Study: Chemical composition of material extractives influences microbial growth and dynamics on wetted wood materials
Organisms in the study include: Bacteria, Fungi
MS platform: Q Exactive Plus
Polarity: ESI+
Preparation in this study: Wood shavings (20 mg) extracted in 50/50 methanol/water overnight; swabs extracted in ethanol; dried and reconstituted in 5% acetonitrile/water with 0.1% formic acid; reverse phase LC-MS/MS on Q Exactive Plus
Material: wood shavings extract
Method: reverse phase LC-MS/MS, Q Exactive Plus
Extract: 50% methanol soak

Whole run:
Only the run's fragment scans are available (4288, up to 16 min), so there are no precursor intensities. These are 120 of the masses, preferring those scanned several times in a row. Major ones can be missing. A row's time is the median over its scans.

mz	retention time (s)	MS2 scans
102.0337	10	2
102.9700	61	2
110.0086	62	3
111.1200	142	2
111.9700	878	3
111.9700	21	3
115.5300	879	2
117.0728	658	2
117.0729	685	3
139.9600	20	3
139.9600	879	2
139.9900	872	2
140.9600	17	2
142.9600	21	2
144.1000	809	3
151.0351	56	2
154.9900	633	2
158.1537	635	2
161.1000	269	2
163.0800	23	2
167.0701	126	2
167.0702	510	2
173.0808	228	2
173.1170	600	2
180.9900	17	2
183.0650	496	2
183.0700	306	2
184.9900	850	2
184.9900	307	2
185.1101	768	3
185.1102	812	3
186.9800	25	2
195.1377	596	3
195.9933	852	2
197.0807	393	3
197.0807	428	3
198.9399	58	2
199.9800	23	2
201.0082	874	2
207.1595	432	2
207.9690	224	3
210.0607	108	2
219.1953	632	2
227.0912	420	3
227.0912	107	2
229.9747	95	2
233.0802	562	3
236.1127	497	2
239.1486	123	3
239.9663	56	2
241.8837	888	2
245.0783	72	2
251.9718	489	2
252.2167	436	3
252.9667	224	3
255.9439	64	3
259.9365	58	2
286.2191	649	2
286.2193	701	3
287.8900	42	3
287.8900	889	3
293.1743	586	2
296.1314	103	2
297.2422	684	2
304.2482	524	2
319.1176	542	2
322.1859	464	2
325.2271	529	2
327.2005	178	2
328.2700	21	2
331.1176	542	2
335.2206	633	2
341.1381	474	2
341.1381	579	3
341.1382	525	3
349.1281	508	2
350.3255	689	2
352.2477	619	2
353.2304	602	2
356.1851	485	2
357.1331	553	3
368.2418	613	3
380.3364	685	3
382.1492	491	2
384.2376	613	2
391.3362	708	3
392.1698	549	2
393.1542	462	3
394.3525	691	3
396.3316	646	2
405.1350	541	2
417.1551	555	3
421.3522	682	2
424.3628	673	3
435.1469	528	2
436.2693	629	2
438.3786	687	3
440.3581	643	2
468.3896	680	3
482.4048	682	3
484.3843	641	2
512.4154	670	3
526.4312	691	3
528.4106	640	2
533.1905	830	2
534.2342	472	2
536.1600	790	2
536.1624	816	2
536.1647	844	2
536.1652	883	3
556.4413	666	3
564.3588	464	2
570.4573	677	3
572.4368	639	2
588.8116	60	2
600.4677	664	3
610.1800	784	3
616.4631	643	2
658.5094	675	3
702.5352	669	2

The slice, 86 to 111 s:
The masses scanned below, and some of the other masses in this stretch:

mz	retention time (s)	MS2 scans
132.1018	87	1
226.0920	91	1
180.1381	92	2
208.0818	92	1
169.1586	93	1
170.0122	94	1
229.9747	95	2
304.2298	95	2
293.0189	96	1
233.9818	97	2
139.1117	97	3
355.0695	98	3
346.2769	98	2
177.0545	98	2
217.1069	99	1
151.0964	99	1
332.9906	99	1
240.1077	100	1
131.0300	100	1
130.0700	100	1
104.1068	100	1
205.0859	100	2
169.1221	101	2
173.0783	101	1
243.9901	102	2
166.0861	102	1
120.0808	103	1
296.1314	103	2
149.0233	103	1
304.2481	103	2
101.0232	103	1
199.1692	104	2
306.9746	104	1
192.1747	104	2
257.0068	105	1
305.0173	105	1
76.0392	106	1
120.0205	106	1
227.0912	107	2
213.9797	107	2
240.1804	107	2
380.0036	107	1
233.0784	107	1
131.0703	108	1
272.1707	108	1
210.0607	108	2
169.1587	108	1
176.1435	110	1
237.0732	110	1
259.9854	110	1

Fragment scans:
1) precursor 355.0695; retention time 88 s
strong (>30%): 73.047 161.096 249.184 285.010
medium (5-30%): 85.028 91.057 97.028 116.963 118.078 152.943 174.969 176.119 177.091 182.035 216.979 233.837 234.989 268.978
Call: Likely siloxane background ion. A better scan would help confirm this. (p = 0.93)

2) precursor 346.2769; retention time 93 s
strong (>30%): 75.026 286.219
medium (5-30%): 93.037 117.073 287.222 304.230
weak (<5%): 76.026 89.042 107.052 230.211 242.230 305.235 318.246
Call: Candidate ion formulas, none certain: C19H40NO2S+, score 0.75. If right, neutral C19H39NO2S, [M+H]+. If C19H40NO2S+: assigned ions: 304.230 C16H34NO2S+, 286.219 C16H32NOS+, 230.211 C13H28NO2+, 117.073 C6H13S+, 93.037 C3H9OS+, 89.042 C4H9S+, 75.026 C3H7S+. Neutral losses: C3H6 to 304.230.

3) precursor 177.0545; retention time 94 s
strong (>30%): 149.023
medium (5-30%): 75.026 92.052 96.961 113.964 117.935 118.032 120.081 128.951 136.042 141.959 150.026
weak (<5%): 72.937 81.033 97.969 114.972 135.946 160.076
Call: Best ion formula, uncertain: C10H9O3+. May be an in-source fragment. (p = 0.78).
Fragment ions:
149.023: C8H5O3+ (C2H4 lost)

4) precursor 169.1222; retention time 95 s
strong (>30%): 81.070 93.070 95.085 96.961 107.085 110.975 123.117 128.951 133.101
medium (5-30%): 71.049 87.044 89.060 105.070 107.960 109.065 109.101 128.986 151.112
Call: Ion C10H17O2+, likely [M+H]+ of C10H16O2; structure open. (p = 0.92).
Fragment ions:
151.112: C10H15O+ (H2O lost)
133.101: C10H13+ (2 H2O lost)
123.117: C9H15+ (CH2O2 lost)
109.101: C8H13+ (C2H4O2 lost)
109.065: C7H9O+ (C3H8O lost)
107.085: C8H11+ (C2H6O2 lost)
105.070: C8H9+
95.085: C7H11+ (C3H6O2 lost)
93.070: C7H9+ (C3H8O2 lost)
87.044: C4H7O2+ (C6H10 lost)
81.070: C6H9+ (C4H8O2 lost)
71.049: C4H7O+ (C6H10O lost)

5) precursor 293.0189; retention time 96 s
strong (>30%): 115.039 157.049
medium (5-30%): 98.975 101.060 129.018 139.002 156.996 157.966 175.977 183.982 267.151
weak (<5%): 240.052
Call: Candidate ion formulas, none certain: C7H9N4O7S+, score 0.33. Low-mass fragments fit 115.039 C5H7O3+.

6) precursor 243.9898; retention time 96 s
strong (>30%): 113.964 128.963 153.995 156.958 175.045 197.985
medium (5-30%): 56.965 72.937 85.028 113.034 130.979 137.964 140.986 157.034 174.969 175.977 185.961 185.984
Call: Likely inorganic or metal-containing ion. (p = 0.65)

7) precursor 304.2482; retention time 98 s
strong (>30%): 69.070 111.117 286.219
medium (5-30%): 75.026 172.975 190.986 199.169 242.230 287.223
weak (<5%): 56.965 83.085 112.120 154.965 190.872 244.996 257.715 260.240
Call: The ion is C16H34NO4+. (p = 1.00).
Fragment ions:
199.169: C12H23O2+ (C4H11NO2 lost)
111.117: C8H15+ (C8H19NO4 lost)
69.070: C5H9+

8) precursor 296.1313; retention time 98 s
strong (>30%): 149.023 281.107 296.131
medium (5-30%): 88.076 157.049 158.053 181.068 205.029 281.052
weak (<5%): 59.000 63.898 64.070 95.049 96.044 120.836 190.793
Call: Candidate ion formulas, none certain: C15H22NO3S+, score 0.61. If right, neutral C15H21NO3S, [M+H]+. If C15H22NO3S+: assigned product ions: 181.068 C10H13OS+, 149.023 C8H5O3+, 96.044 C5H6NO+, 88.076 C4H10NO+.

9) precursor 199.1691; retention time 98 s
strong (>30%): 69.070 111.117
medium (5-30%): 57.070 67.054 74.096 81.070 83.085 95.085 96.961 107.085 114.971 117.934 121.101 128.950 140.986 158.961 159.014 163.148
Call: Ion C12H23O2+, likely [M+H]+ of C12H22O2; structure open. (p = 0.78).
Fragment ions:
163.148: C12H19+ (2 H2O lost)
121.101: C9H13+
111.117: C8H15+ (C4H8O2 lost)
107.085: C8H11+
95.085: C7H11+ (C5H12O2 lost)
83.085: C6H11+ (C6H12O2 lost)
81.070: C6H9+ (C6H14O2 lost)
69.070: C5H9+ (C7H14O2 lost)
67.054: C5H7+ (C7H16O2 lost)
57.070: C4H9+ (C8H14O2 lost)

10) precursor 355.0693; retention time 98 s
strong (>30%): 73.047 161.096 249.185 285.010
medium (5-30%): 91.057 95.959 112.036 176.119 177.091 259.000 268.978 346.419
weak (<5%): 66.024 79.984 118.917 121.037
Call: Likely siloxane background ion. A better scan would help confirm this. (p = 0.93)

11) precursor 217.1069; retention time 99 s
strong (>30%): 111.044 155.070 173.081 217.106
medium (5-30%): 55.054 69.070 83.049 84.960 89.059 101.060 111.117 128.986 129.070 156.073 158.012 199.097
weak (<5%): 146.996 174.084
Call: Tentatively Lactone G (AA-DEG), O=C1CCCCC(=O)OCCOCCO1 (C10H16O5, [M+H]+). (p = 0.60).
Fragment ions:
217.106: precursor
199.097: C10H15O4+ (H2O lost)
173.081: C8H13O4+ (C2H4O lost)
155.070: C8H11O3+ (C2H6O2 lost)
111.117: C8H15+ (C2H2O5 lost)
111.044: C6H7O2+ (C4H10O3 lost)
101.060: C5H9O2+ (C5H8O3 lost)
89.059: C4H9O2+ (C6H8O3 lost)
83.049: C5H7O+ (C5H10O4 lost)
69.070: C5H9+ (C5H8O5 lost)
55.054: C4H7+ (C6H10O5 lost)
Candidates for C10H16O5 [M+H]+, with the chance of each:
Lactone G (AA-DEG), O=C1CCCCC(=O)OCCOCCO1 (0.60)
none of these (0.40)

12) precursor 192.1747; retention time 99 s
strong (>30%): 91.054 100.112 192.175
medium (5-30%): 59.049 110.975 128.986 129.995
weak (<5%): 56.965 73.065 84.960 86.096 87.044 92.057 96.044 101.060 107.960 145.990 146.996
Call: Tentatively Benzyl-triethylammonium, CC[N+](CC)(CC)Cc1ccccc1 (C13H22N, [M]+). The call may need more than this one scan. (p = 0.50).
Fragment ions:
192.175: precursor
100.112: C6H14N+ (C7H8 lost)
91.054: C7H7+ (C6H15N lost)
86.096: C5H12N+ (C8H10 lost)
Candidates for C13H22N [M]+, with the chance of each:
Benzyl-triethylammonium, CC[N+](CC)(CC)Cc1ccccc1 (0.50)
none of these (0.50)

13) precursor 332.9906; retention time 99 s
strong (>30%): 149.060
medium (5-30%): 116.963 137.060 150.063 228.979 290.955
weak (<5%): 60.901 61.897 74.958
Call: Candidate ion formulas, none certain: C11H9O10S+, score 0.23.

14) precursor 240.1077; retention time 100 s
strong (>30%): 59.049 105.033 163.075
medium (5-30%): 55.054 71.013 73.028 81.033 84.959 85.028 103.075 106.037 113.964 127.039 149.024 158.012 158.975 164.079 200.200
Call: Ion C8H18NO7+, likely [M+NH4]+ of C8H14O7; structure open. A better scan would help confirm this. (p = 0.93).
Fragment ions:
127.039: C6H7O3+
105.033: C7H5O+
103.075: C5H11O2+ (C3H7NO5 lost)
85.028: C4H5O2+
81.033: C5H5O+
73.028: C3H5O2+ (C5H13NO5 lost)
71.013: C3H3O2+
59.049: C3H7O+ (C5H11NO6 lost)
55.054: C4H7+ (C4H11NO7 lost)

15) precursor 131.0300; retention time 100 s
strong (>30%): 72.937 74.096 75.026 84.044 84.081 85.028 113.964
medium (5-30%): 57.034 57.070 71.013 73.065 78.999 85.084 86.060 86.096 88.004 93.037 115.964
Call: No confident match or formula.

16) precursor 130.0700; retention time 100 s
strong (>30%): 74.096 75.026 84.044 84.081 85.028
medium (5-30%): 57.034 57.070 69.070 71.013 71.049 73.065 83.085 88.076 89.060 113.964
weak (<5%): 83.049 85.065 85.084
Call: Low-mass fragments fit 84.081 C5H10N+, 83.085 C6H11+, 69.070 C5H9+, 57.070 C4H9+. Possible markers: 84.081 (lysine or pipecolate immonium).

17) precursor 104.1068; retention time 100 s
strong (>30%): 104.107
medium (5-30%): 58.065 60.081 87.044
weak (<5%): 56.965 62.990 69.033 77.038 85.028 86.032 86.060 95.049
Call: The ion is C5H14NO+.

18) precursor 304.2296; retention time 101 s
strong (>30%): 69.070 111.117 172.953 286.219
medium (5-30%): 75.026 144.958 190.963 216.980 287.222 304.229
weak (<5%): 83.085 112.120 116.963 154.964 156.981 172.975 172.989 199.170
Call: Candidate ion formulas, none certain: C16H34NO2S+, score 0.28. Neutral losses: H2O to 286.219. Low-mass fragments fit 111.117 C8H15+, 69.070 C5H9+.

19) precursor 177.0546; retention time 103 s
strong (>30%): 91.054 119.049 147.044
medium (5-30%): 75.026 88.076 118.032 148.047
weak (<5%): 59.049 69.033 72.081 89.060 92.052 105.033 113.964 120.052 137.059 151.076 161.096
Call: Ion C10H9O3+, likely [M+H]+ of C10H8O3; structure open. (p = 0.82).
Fragment ions:
147.044: C9H7O2+ (CH2O lost)
119.049: C8H7O+ (C2H2O2 lost)
91.054: C7H7+ (C3H2O3 lost)

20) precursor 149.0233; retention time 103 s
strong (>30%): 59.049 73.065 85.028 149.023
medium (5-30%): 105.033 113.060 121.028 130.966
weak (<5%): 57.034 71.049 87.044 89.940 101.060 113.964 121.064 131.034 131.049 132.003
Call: Best ion formula, uncertain: C8H5O3+. A better scan would help confirm this.

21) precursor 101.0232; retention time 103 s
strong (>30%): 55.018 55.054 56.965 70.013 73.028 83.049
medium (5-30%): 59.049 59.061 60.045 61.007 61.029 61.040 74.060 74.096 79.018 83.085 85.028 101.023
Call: Ion C4H5O3+, likely [M+H]+ of C4H4O3; structure open. Much of the strong signal is not assigned to this ion.

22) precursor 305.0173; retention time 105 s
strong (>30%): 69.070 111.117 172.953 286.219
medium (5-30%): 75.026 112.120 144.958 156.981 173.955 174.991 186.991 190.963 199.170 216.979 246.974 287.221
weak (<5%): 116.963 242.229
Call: Low-mass fragments fit 69.070 C5H9+.

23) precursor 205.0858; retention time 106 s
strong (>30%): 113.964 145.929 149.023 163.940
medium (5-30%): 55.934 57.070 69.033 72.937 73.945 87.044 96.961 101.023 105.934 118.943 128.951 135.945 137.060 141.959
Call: Best ion formula, uncertain: C12H13O3+. May be an in-source fragment. Much of the strong signal is not assigned to this ion.

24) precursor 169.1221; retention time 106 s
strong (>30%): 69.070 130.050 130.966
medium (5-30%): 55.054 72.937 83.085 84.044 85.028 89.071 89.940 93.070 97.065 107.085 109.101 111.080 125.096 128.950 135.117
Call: Ion C10H17O2+, likely [M+H]+ of C10H16O2; structure open.

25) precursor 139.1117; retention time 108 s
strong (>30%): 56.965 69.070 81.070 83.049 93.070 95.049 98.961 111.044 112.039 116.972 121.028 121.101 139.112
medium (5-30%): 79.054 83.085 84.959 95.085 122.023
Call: The ion is C9H15O+. (p = 0.98).
Fragment ions:
139.112: precursor
121.101: C9H13+ (H2O lost)
95.085: C7H11+ (C2H4O lost)
95.049: C6H7O+ (C3H8 lost)
93.070: C7H9+ (C2H6O lost)
83.085: C6H11+ (C3H4O lost)
83.049: C5H7O+ (C4H8 lost)
81.070: C6H9+ (C3H6O lost)
79.054: C6H7+ (C3H8O lost)
69.070: C5H9+ (C4H6O lost)

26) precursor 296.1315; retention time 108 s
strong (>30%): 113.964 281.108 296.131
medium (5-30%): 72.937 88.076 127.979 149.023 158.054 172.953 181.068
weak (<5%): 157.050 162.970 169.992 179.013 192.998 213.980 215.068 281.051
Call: Best ion formula, uncertain: C15H22NO3S+. A better scan would help confirm this. (p = 0.72).
Fragment ions:
296.131: precursor
281.108: C14H19NO3S+•
181.068: C10H13OS+ (C5H9NO2 lost)
149.023: C8H5O3+ (C7H17NS lost)
127.979: C4H2NO2S+ (C11H20O lost)
113.964: C3NO2S+ (C12H22O lost)
88.076: C4H10NO+
Candidates for C15H21NO3S [M+H]+, with the chance of each:
CS(=O)c1ccc(C(=O)C(C)(C)N2CCOCC2)cc1 (in silico) (0.14)
none of these (0.86)

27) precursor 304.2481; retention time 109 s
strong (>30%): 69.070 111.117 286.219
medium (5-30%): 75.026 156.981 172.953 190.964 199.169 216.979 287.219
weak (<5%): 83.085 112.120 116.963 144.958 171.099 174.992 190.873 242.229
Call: [M+NH4]+ of C16H30O4; a weak lead is 2,2,4-Trimethyl-1,3-pentadienol diisobutyrate, CC(C)C(=O)OCC(C)(C)C(OC(=O)C(C)C)C(C)C or something close to it. A better scan would help confirm this. (p = 0.53).
Fragment ions:
199.169: C12H23O2+ (C4H11NO2 lost)
111.117: C8H15+ (C8H19NO4 lost)
69.070: C5H9+
Candidates for C16H30O4 [M+NH4]+, with the chance of each:
2,2,4-Trimethyl-1,3-pentadienol diisobutyrate, CC(C)C(=O)OCC(C)(C)C(OC(=O)C(C)C)C(C)C (0.43)
none of these (0.57)

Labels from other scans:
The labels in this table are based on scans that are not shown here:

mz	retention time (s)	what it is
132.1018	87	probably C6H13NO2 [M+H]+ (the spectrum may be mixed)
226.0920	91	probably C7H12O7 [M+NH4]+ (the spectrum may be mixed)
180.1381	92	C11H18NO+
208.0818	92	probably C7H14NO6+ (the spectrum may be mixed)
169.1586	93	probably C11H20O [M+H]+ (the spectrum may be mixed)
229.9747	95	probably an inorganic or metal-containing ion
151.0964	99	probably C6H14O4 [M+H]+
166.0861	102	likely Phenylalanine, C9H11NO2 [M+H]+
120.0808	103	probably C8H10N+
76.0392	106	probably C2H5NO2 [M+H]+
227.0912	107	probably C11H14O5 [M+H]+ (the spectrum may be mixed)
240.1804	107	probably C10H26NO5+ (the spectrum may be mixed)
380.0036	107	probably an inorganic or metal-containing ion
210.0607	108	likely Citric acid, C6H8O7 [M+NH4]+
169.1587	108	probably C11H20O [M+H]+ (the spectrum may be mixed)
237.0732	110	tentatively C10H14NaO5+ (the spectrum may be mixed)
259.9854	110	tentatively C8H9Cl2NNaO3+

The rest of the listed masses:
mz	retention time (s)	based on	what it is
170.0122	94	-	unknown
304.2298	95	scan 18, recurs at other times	unknown (perhaps background, or a peak's tail)
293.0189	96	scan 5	unknown
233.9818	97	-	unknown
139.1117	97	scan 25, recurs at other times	C9H15O+ (perhaps background, or a peak's tail)
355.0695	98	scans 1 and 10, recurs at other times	probably a siloxane background ion (perhaps background, or a peak's tail)
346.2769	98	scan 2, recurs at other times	unknown (perhaps background, or a peak's tail)
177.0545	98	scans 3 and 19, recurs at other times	probably C10H8O3 [M+H]+ (perhaps background, or a peak's tail)
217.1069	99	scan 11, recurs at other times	tentatively Lactone G (AA-DEG), C10H16O5 [M+H]+, usually a lab contaminant (perhaps background, or a peak's tail)
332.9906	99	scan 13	unknown
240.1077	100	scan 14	probably C8H14O7 [M+NH4]+
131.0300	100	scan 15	unknown
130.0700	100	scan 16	unknown
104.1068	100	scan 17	probably C5H14NO+
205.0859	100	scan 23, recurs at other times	tentatively C12H13O3+ (the spectrum may be mixed) (perhaps background, or a peak's tail)
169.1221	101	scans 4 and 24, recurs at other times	probably C10H16O2 [M+H]+ (perhaps background, or a peak's tail)
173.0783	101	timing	probably [M+Na]+ of the molecule that gives 151.0964 (C6H14O4)
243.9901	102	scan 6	probably an inorganic or metal-containing ion
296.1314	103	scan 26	tentatively C15H22NO3S+
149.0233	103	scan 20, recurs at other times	tentatively C8H5O3+ (perhaps background, or a peak's tail)
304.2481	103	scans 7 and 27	tentatively 2,2,4-Trimethyl-1,3-pentadienol diisobutyrate or an isomer, C16H30O4 [M+NH4]+, usually a lab contaminant
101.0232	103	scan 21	probably C4H4O3 [M+H]+ (the spectrum may be mixed)
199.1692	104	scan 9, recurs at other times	probably C12H22O2 [M+H]+ (perhaps background, or a peak's tail)
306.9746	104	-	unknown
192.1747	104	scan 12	tentatively Benzyl-triethylammonium, C13H22N [M]+, usually a lab contaminant
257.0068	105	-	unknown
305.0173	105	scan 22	unknown
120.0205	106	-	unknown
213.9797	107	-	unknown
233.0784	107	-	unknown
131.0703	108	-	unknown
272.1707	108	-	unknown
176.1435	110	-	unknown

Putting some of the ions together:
- At 99 s, 2 masses probably come from one molecule, C6H14O4: 151.0964 [M+H]+ and 173.0783 [M+Na]+.